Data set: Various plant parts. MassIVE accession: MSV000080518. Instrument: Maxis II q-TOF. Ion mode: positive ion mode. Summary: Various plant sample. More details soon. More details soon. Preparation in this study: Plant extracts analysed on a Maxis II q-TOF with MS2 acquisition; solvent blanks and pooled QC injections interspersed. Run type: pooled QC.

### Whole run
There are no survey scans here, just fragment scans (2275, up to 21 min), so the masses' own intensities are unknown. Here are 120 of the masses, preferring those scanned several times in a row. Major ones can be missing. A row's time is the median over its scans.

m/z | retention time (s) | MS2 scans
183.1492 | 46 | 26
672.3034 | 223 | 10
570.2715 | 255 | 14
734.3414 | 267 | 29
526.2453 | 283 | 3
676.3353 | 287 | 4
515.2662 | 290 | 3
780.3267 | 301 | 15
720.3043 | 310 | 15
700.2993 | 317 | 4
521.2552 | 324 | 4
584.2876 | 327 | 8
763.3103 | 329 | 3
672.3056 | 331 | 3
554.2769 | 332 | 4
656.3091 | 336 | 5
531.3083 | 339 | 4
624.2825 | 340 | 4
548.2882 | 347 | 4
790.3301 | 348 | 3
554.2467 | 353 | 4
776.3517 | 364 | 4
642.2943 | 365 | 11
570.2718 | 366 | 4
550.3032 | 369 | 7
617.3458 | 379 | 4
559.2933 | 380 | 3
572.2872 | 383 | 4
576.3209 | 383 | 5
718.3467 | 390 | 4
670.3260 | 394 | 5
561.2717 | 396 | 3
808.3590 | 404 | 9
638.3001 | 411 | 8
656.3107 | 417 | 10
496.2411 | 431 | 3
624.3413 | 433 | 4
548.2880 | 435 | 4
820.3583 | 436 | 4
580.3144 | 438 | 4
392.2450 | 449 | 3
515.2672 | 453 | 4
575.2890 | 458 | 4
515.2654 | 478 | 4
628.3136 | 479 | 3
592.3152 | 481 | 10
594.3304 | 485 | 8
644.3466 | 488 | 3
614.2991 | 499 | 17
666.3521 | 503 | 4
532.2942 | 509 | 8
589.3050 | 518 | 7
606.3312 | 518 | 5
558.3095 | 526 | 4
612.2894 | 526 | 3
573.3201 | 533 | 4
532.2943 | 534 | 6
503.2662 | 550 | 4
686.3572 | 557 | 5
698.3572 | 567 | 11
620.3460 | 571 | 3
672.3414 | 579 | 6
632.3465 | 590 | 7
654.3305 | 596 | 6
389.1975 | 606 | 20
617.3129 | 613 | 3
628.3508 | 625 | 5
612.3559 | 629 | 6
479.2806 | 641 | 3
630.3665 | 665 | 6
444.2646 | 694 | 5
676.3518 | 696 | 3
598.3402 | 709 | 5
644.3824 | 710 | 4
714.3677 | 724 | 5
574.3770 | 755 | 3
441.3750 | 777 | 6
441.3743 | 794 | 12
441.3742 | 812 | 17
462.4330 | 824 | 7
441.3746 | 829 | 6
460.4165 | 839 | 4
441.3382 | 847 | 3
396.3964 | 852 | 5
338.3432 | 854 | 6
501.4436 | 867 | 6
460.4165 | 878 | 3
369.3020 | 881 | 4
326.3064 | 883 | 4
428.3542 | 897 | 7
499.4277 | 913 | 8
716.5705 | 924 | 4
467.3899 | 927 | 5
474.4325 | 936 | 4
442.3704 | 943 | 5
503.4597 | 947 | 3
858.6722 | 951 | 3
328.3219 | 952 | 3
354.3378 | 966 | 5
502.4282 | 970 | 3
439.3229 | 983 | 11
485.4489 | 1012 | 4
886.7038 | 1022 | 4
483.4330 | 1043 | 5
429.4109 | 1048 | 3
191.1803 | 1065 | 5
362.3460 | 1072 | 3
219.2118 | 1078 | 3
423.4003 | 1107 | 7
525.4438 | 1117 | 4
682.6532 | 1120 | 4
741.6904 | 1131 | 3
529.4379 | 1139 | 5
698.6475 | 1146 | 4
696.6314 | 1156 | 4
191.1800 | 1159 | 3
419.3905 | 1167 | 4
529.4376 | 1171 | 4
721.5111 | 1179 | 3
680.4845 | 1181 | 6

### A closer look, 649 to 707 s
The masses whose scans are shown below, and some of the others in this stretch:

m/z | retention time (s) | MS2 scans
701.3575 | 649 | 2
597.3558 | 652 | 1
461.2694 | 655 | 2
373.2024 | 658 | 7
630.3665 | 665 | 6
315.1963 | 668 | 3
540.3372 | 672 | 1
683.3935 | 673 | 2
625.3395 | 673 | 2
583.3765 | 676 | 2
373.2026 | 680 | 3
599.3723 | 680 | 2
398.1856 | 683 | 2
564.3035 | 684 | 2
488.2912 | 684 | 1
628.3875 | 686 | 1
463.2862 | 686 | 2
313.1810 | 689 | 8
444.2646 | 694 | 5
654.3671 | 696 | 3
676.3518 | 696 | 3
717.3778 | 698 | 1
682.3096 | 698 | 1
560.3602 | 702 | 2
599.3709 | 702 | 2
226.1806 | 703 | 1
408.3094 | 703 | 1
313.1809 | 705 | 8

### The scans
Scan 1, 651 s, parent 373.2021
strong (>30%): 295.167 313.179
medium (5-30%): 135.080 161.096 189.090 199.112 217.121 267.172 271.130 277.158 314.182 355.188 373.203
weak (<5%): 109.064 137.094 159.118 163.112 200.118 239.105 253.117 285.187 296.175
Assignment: Ion formula C22H29O5+; adduct and structure open. Estimated probability 1.00.
Peak assignments: 135.080 = C9H11O+ | 161.096 = C11H13O+ | 163.112 = C11H15O+ | 189.090 = C12H13O2+ | 199.112 = C14H15O+ | 217.121 = C14H17O2+ | 239.105 = C16H15O2+ | 267.172 = C19H23O+ | 271.130 = C17H19O3+ | 277.158 = C20H21O+ | 295.167 = C20H23O2+ | 313.179 = C20H25O3+ | 355.188 = C22H27O4+ | 373.203 = C22H29O5+ precursor

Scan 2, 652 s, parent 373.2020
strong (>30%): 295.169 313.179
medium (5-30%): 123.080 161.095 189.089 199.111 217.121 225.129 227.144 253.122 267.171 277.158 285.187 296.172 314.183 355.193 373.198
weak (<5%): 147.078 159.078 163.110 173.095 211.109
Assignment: Ion formula C22H29O5+; adduct and structure open. Estimated probability 1.00.
Peak assignments: 123.080 = C8H11O+ | 159.078 = C11H11O+ | 161.095 = C11H13O+ | 189.089 = C12H13O2+ | 199.111 = C14H15O+ | 217.121 = C14H17O2+ | 225.129 = C16H17O+ | 227.144 = C16H19O+ | 253.122 = C17H17O2+ | 267.171 = C19H23O+ | 277.158 = C20H21O+ | 285.187 = C19H25O2+ | 295.169 = C20H23O2+ | 313.179 = C20H25O3+ | 355.193 = C22H27O4+ | 373.198 = C22H29O5+ precursor

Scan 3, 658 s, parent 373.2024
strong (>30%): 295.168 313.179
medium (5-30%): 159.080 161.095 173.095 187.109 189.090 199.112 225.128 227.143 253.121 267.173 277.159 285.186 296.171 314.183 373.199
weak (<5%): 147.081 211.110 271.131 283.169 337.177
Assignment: Ion formula C22H29O5+; adduct and structure open. Estimated probability 1.00.
Peak assignments: 147.081 = C10H11O+ | 159.080 = C11H11O+ | 161.095 = C11H13O+ | 173.095 = C12H13O+ | 187.109 = C13H15O+ | 189.090 = C12H13O2+ | 199.112 = C14H15O+ | 211.110 = C15H15O+ | 225.128 = C16H17O+ | 227.143 = C16H19O+ | 253.121 = C17H17O2+ | 267.173 = C19H23O+ | 271.131 = C17H19O3+ | 277.159 = C20H21O+ | 283.169 = C19H23O2+ | 285.186 = C19H25O2+ | 295.168 = C20H23O2+ | 313.179 = C20H25O3+ | 337.177 = C22H25O3+ | 373.199 = C22H29O5+ precursor

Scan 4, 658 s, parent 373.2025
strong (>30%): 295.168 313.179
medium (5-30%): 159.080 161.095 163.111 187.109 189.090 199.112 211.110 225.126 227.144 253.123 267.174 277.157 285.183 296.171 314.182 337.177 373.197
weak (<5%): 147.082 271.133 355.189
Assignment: Ion formula C22H29O5+; adduct and structure open. Estimated probability 1.00.
Peak assignments: 159.080 = C11H11O+ | 161.095 = C11H13O+ | 163.111 = C11H15O+ | 189.090 = C12H13O2+ | 199.112 = C14H15O+ | 211.110 = C15H15O+ | 225.126 = C16H17O+ | 227.144 = C16H19O+ | 253.123 = C17H17O2+ | 267.174 = C19H23O+ | 271.133 = C17H19O3+ | 277.157 = C20H21O+ | 285.183 = C19H25O2+ | 295.168 = C20H23O2+ | 313.179 = C20H25O3+ | 337.177 = C22H25O3+ | 355.189 = C22H27O4+ | 373.197 = C22H29O5+ precursor

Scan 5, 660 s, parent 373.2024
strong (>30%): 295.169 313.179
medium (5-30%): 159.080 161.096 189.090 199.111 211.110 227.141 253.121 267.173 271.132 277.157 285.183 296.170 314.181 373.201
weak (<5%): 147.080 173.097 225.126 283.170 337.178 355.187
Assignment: Ion formula C22H29O5+; adduct and structure open. Estimated probability 1.00.
Peak assignments: 147.080 = C10H11O+ | 159.080 = C11H11O+ | 161.096 = C11H13O+ | 173.097 = C12H13O+ | 189.090 = C12H13O2+ | 199.111 = C14H15O+ | 211.110 = C15H15O+ | 225.126 = C16H17O+ | 227.141 = C16H19O+ | 253.121 = C17H17O2+ | 267.173 = C19H23O+ | 271.132 = C17H19O3+ | 277.157 = C20H21O+ | 283.170 = C19H23O2+ | 285.183 = C19H25O2+ | 295.169 = C20H23O2+ | 313.179 = C20H25O3+ | 337.178 = C22H25O3+ | 355.187 = C22H27O4+ | 373.201 = C22H29O5+ precursor

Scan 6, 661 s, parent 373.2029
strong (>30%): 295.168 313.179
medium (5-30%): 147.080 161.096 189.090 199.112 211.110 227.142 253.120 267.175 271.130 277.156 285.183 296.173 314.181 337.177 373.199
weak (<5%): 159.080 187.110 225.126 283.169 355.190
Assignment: Ion formula C22H29O5+; adduct and structure open. Estimated probability 1.00.
Peak assignments: 147.080 = C10H11O+ | 159.080 = C11H11O+ | 161.096 = C11H13O+ | 187.110 = C13H15O+ | 189.090 = C12H13O2+ | 199.112 = C14H15O+ | 211.110 = C15H15O+ | 225.126 = C16H17O+ | 227.142 = C16H19O+ | 253.120 = C17H17O2+ | 267.175 = C19H23O+ | 271.130 = C17H19O3+ | 277.156 = C20H21O+ | 283.169 = C19H23O2+ | 285.183 = C19H25O2+ | 295.168 = C20H23O2+ | 313.179 = C20H25O3+ | 337.177 = C22H25O3+ | 355.190 = C22H27O4+ | 373.199 = C22H29O5+ precursor

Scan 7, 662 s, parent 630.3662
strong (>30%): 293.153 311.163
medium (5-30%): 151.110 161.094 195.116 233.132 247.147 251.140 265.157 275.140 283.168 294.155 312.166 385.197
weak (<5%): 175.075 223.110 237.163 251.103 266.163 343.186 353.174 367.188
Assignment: C35H52NO9+; most likely C35H48O9 as [M+NH4]+. No structure assigned. Estimated probability 0.99.
Peak assignments: 151.110 = C10H15O+ | 161.094 = C11H13O+ | 175.075 = C11H11O2+ | 195.116 = C15H15+ | 223.110 = C16H15O+ | 233.132 = C18H17+ | 237.163 = C18H21+ | 247.147 = C19H19+ | 251.140 = C18H19O+ | 265.157 = C19H21O+ | 275.140 = C20H19O+ | 283.168 = C19H23O2+ | 293.153 = C20H21O2+ | 311.163 = C20H23O3+ | 343.186 = C21H27O4+ | 353.174 = C22H25O4+ | 367.188 = C23H27O4+ | 385.197 = C23H29O5+

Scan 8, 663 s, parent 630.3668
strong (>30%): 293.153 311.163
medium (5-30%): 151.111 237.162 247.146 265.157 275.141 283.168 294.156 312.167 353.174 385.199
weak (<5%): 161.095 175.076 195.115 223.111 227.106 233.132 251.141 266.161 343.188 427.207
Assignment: C35H52NO9+; most likely C35H48O9 as [M+NH4]+. No structure assigned. Estimated probability 0.99.
Peak assignments: 151.111 = C10H15O+ | 161.095 = C11H13O+ | 233.132 = C18H17+ | 237.162 = C18H21+ | 247.146 = C19H19+ | 251.141 = C18H19O+ | 265.157 = C19H21O+ | 275.141 = C20H19O+ | 283.168 = C19H23O2+ | 293.153 = C20H21O2+ | 311.163 = C20H23O3+ | 353.174 = C22H25O4+ | 385.199 = C23H29O5+ | 427.207 = C25H31O6+

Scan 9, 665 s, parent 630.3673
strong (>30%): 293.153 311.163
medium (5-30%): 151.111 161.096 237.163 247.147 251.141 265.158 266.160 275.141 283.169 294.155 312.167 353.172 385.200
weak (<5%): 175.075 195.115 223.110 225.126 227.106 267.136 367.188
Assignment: C35H52NO9+; most likely C35H48O9 as [M+NH4]+. No structure assigned. Estimated probability 0.99.
Peak assignments: 151.111 = C10H15O+ | 161.096 = C11H13O+ | 175.075 = C11H11O2+ | 195.115 = C15H15+ | 223.110 = C16H15O+ | 227.106 = C15H15O2+ | 237.163 = C18H21+ | 247.147 = C19H19+ | 251.141 = C18H19O+ | 265.158 = C19H21O+ | 267.136 = C18H19O2+ | 275.141 = C20H19O+ | 283.169 = C19H23O2+ | 293.153 = C20H21O2+ | 311.163 = C20H23O3+ | 353.172 = C22H25O4+ | 385.200 = C23H29O5+

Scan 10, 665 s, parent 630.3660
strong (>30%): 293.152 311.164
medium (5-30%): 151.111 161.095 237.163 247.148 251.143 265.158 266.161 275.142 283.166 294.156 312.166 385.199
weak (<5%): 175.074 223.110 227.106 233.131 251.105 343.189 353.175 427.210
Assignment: C35H52NO9+; most likely C35H48O9 as [M+NH4]+. No structure assigned. Estimated probability 0.99.
Peak assignments: 151.111 = C10H15O+ | 161.095 = C11H13O+ | 223.110 = C16H15O+ | 237.163 = C18H21+ | 247.148 = C19H19+ | 251.143 = C18H19O+ | 265.158 = C19H21O+ | 275.142 = C20H19O+ | 283.166 = C19H23O2+ | 293.152 = C20H21O2+ | 311.164 = C20H23O3+ | 343.189 = C21H27O4+ | 353.175 = C22H25O4+ | 385.199 = C23H29O5+

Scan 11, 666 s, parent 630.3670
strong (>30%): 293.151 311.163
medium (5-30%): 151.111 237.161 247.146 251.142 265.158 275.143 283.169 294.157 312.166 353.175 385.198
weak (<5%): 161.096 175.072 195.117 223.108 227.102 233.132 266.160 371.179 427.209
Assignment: C35H52NO9+; most likely C35H48O9 as [M+NH4]+. No structure assigned. Estimated probability 0.99.
Peak assignments: 151.111 = C10H15O+ | 195.117 = C15H15+ | 233.132 = C18H17+ | 237.161 = C18H21+ | 247.146 = C19H19+ | 251.142 = C18H19O+ | 265.158 = C19H21O+ | 275.143 = C20H19O+ | 283.169 = C19H23O2+ | 293.151 = C20H21O2+ | 311.163 = C20H23O3+ | 353.175 = C22H25O4+ | 385.198 = C23H29O5+

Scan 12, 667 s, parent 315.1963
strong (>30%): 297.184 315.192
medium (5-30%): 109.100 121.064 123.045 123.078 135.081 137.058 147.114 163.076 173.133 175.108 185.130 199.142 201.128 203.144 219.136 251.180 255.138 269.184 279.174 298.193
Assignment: Ion formula C20H27O3+; adduct and structure open. Estimated probability 0.98.
Peak assignments: 109.100 = C8H13+ | 121.064 = C8H9O+ | 123.045 = C7H7O2+ | 135.081 = C9H11O+ | 137.058 = C8H9O2+ | 163.076 = C10H11O2+ | 173.133 = C13H17+ | 185.130 = C14H17+ | 201.128 = C14H17O+ | 203.144 = C14H19O+ | 219.136 = C14H19O2+ | 251.180 = C19H23+ | 255.138 = C17H19O2+ | 279.174 = C20H23O+ | 297.184 = C20H25O2+ | 315.192 = C20H27O3+ precursor

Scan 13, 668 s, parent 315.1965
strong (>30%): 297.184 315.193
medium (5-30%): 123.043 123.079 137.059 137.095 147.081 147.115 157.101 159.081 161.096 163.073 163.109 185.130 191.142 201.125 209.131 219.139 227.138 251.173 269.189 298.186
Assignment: Ion formula C20H27O3+; adduct and structure open. Estimated probability 0.98.
Peak assignments: 123.043 = C7H7O2+ | 123.079 = C8H11O+ | 137.059 = C8H9O2+ | 137.095 = C9H13O+ | 147.081 = C10H11O+ | 147.115 = C11H15+ | 157.101 = C12H13+ | 159.081 = C11H11O+ | 161.096 = C11H13O+ | 163.073 = C10H11O2+ | 191.142 = C13H19O+ | 201.125 = C14H17O+ | 209.131 = C16H17+ | 219.139 = C14H19O2+ | 269.189 = C19H25O+ | 297.184 = C20H25O2+ | 315.193 = C20H27O3+ precursor

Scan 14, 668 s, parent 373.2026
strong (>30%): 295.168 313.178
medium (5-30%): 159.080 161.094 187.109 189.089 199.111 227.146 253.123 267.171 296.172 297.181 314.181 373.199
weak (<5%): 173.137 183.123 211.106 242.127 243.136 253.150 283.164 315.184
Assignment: Ion formula C22H29O5+; adduct and structure open. Estimated probability 1.00.
Peak assignments: 159.080 = C11H11O+ | 161.094 = C11H13O+ | 187.109 = C13H15O+ | 189.089 = C12H13O2+ | 199.111 = C14H15O+ | 253.123 = C17H17O2+ | 267.171 = C19H23O+ | 295.168 = C20H23O2+ | 313.178 = C20H25O3+ | 373.199 = C22H29O5+ precursor

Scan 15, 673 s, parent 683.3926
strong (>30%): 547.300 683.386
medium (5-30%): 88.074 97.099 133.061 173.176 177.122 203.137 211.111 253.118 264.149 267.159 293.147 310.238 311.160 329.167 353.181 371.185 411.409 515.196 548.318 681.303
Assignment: Ion formula probably C38H60KO8+. This ion alone may not settle the call.

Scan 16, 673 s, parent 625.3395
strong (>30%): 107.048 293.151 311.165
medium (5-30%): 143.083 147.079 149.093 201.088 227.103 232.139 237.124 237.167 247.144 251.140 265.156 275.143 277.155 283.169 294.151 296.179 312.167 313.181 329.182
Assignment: C36H49O9+; most likely C36H48O9 as [M+H]+. No structure assigned. Estimated probability 0.72.
Peak assignments: 107.048 = C7H7O+ | 147.079 = C10H11O+ | 237.124 = C17H17O+ | 237.167 = C11H25O5+ | 265.156 = C19H21O+ | 275.143 = C20H19O+ | 277.155 = C20H21O+ | 283.169 = C19H23O2+ | 293.151 = C20H21O2+ | 311.165 = C20H23O3+ | 313.181 = C20H25O3+ | 329.182 = C13H29O9+

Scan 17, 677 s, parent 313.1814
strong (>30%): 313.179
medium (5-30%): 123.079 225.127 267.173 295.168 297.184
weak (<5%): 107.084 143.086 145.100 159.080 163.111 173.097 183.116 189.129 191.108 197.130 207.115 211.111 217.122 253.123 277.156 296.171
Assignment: Ion formula probably C20H25O3+. Estimated probability 0.74.
Peak assignments: 107.084 = C8H11+ | 123.079 = C8H11O+ | 143.086 = C11H11+ | 145.100 = C11H13+ | 159.080 = C11H11O+ | 163.111 = C11H15O+ | 173.097 = C12H13O+ | 183.116 = C14H15+ | 189.129 = C13H17O+ | 191.108 = C12H15O2+ | 197.130 = C15H17+ | 207.115 = C16H15+ | 211.111 = C15H15O+ | 217.122 = C14H17O2+ | 225.127 = C16H17O+ | 253.123 = C17H17O2+ | 267.173 = C19H23O+ | 277.156 = C20H21O+ | 295.168 = C20H23O2+ | 313.179 = C20H25O3+ precursor

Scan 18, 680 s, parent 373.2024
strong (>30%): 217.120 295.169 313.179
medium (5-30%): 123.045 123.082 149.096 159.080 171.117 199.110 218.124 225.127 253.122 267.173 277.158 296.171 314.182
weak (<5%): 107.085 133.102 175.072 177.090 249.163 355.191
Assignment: C22H29O5+; most likely C22H28O5 as [M+H]+. No structure assigned. Estimated probability 0.83.
Peak assignments: 107.085 = C8H11+ | 123.045 = C7H7O2+ | 123.082 = C8H11O+ | 133.102 = C10H13+ | 149.096 = C10H13O+ | 159.080 = C11H11O+ | 171.117 = C13H15+ | 177.090 = C11H13O2+ | 199.110 = C14H15O+ | 217.120 = C14H17O2+ | 225.127 = C16H17O+ | 249.163 = C19H21+ | 253.122 = C17H17O2+ | 267.173 = C19H23O+ | 277.158 = C20H21O+ | 295.169 = C20H23O2+ | 313.179 = C20H25O3+ | 355.191 = C22H27O4+

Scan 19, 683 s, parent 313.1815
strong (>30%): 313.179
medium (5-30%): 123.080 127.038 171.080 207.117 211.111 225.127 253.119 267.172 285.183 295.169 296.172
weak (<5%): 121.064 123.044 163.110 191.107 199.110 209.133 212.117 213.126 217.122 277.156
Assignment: Ion formula probably C20H25O3+. Estimated probability 0.76.
Peak assignments: 121.064 = C8H9O+ | 123.044 = C7H7O2+ | 123.080 = C8H11O+ | 127.038 = C6H7O3+ | 163.110 = C11H15O+ | 171.080 = C12H11O+ | 191.107 = C12H15O2+ | 199.110 = C14H15O+ | 207.117 = C16H15+ | 209.133 = C16H17+ | 211.111 = C15H15O+ | 213.126 = C15H17O+ | 217.122 = C14H17O2+ | 225.127 = C16H17O+ | 253.119 = C17H17O2+ | 267.172 = C19H23O+ | 277.156 = C20H21O+ | 285.183 = C19H25O2+ | 295.169 = C20H23O2+ | 313.179 = C20H25O3+ precursor

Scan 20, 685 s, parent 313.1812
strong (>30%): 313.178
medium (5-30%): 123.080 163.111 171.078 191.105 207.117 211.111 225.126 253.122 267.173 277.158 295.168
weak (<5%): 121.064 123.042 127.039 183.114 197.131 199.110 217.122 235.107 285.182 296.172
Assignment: Ion formula probably C20H25O3+. Estimated probability 0.76.
Peak assignments: 121.064 = C8H9O+ | 123.042 = C7H7O2+ | 123.080 = C8H11O+ | 127.039 = C6H7O3+ | 163.111 = C11H15O+ | 171.078 = C12H11O+ | 191.105 = C12H15O2+ | 197.131 = C15H17+ | 199.110 = C14H15O+ | 207.117 = C16H15+ | 211.111 = C15H15O+ | 217.122 = C14H17O2+ | 225.126 = C16H17O+ | 253.122 = C17H17O2+ | 267.173 = C19H23O+ | 277.158 = C20H21O+ | 285.182 = C19H25O2+ | 295.168 = C20H23O2+ | 313.178 = C20H25O3+ precursor

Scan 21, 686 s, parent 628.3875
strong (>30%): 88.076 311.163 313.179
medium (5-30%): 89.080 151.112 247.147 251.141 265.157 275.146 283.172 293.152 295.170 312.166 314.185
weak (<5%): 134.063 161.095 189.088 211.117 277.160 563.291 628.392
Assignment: Low-mass fragments fit 88.076 C4H10NO+. Candidate ion formulas, none certain: C36H54NO8+, score 0.17.

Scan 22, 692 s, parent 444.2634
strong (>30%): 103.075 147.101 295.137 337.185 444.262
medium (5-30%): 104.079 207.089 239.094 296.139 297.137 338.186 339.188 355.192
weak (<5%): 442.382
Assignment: Candidate ion formulas, none certain: C28H34N3O2+, score 0.30.

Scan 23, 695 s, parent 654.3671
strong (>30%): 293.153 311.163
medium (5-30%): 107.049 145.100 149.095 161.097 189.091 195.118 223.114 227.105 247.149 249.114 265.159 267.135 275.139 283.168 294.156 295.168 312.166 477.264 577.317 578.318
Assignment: C37H52NO9+; most likely C37H48O9 as [M+NH4]+. No structure assigned. Estimated probability 0.98.
Peak assignments: 107.049 = C7H7O+ | 145.100 = C11H13+ | 149.095 = C10H13O+ | 161.097 = C11H13O+ | 189.091 = C12H13O2+ | 195.118 = C15H15+ | 227.105 = C15H15O2+ | 247.149 = C19H19+ | 265.159 = C19H21O+ | 267.135 = C18H19O2+ | 275.139 = C20H19O+ | 283.168 = C19H23O2+ | 293.153 = C20H21O2+ | 295.168 = C20H23O2+ | 311.163 = C20H23O3+ | 477.264 = C30H37O5+ | 577.317 = C35H45O7+

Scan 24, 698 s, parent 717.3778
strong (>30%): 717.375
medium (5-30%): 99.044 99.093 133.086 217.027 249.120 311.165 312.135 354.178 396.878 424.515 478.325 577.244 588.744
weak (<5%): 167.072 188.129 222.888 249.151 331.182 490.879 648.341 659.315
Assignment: Ion formula probably C41H53N2O9+. This ion alone may not settle the call. Estimated probability 0.75.
Peak assignments: 99.044 = C5H7O2+ | 99.093 = C5H11N2+ | 188.129 = C9H18NO3+ | 311.165 = C20H23O3+ | 577.244 = C33H37O9+ | 659.315 = C39H47O9+ | 717.375 = C41H53N2O9+ precursor

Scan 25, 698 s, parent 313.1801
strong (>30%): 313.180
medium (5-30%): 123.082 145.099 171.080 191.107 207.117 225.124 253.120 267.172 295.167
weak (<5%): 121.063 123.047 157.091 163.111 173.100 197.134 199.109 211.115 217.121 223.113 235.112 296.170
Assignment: Ion formula C20H25O3+; adduct and structure open. This scan alone may not settle the call. Estimated probability 0.96.
Peak assignments: 121.063 = C8H9O+ | 123.082 = C8H11O+ | 145.099 = C11H13+ | 163.111 = C11H15O+ | 171.080 = C12H11O+ | 191.107 = C12H15O2+ | 197.134 = C15H17+ | 207.117 = C16H15+ | 217.121 = C14H17O2+ | 223.113 = C16H15O+ | 225.124 = C16H17O+ | 235.112 = C17H15O+ | 253.120 = C17H17O2+ | 267.172 = C19H23O+ | 295.167 = C20H23O2+ | 313.180 = C20H25O3+ precursor

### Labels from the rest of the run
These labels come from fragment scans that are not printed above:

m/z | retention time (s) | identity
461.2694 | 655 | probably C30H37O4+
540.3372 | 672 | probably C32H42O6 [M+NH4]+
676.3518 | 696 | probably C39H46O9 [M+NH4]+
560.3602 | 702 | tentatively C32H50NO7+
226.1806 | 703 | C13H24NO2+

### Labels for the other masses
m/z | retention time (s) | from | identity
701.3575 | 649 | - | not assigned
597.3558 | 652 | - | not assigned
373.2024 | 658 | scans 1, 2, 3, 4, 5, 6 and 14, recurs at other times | C22H29O5+ (perhaps background, or a peak's tail)
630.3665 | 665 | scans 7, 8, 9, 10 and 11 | probably C35H48O9 [M+NH4]+
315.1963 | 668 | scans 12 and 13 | C20H27O3+
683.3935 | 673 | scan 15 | tentatively C38H60KO8+
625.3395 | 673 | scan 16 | probably C36H48O9 [M+H]+
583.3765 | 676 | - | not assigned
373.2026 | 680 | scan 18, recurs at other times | probably C22H28O5 [M+H]+ (perhaps background, or a peak's tail)
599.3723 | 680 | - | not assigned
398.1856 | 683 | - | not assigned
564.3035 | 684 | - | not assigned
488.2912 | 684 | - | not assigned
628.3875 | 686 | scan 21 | not assigned
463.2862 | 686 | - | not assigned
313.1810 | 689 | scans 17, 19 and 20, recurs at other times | tentatively C20H25O3+ (perhaps background, or a peak's tail)
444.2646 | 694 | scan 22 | not assigned
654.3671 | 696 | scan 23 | probably C37H48O9 [M+NH4]+
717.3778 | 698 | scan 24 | tentatively C41H53N2O9+
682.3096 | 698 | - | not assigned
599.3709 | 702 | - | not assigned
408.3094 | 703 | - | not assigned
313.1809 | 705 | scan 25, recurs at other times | probably C20H25O3+ (perhaps background, or a peak's tail)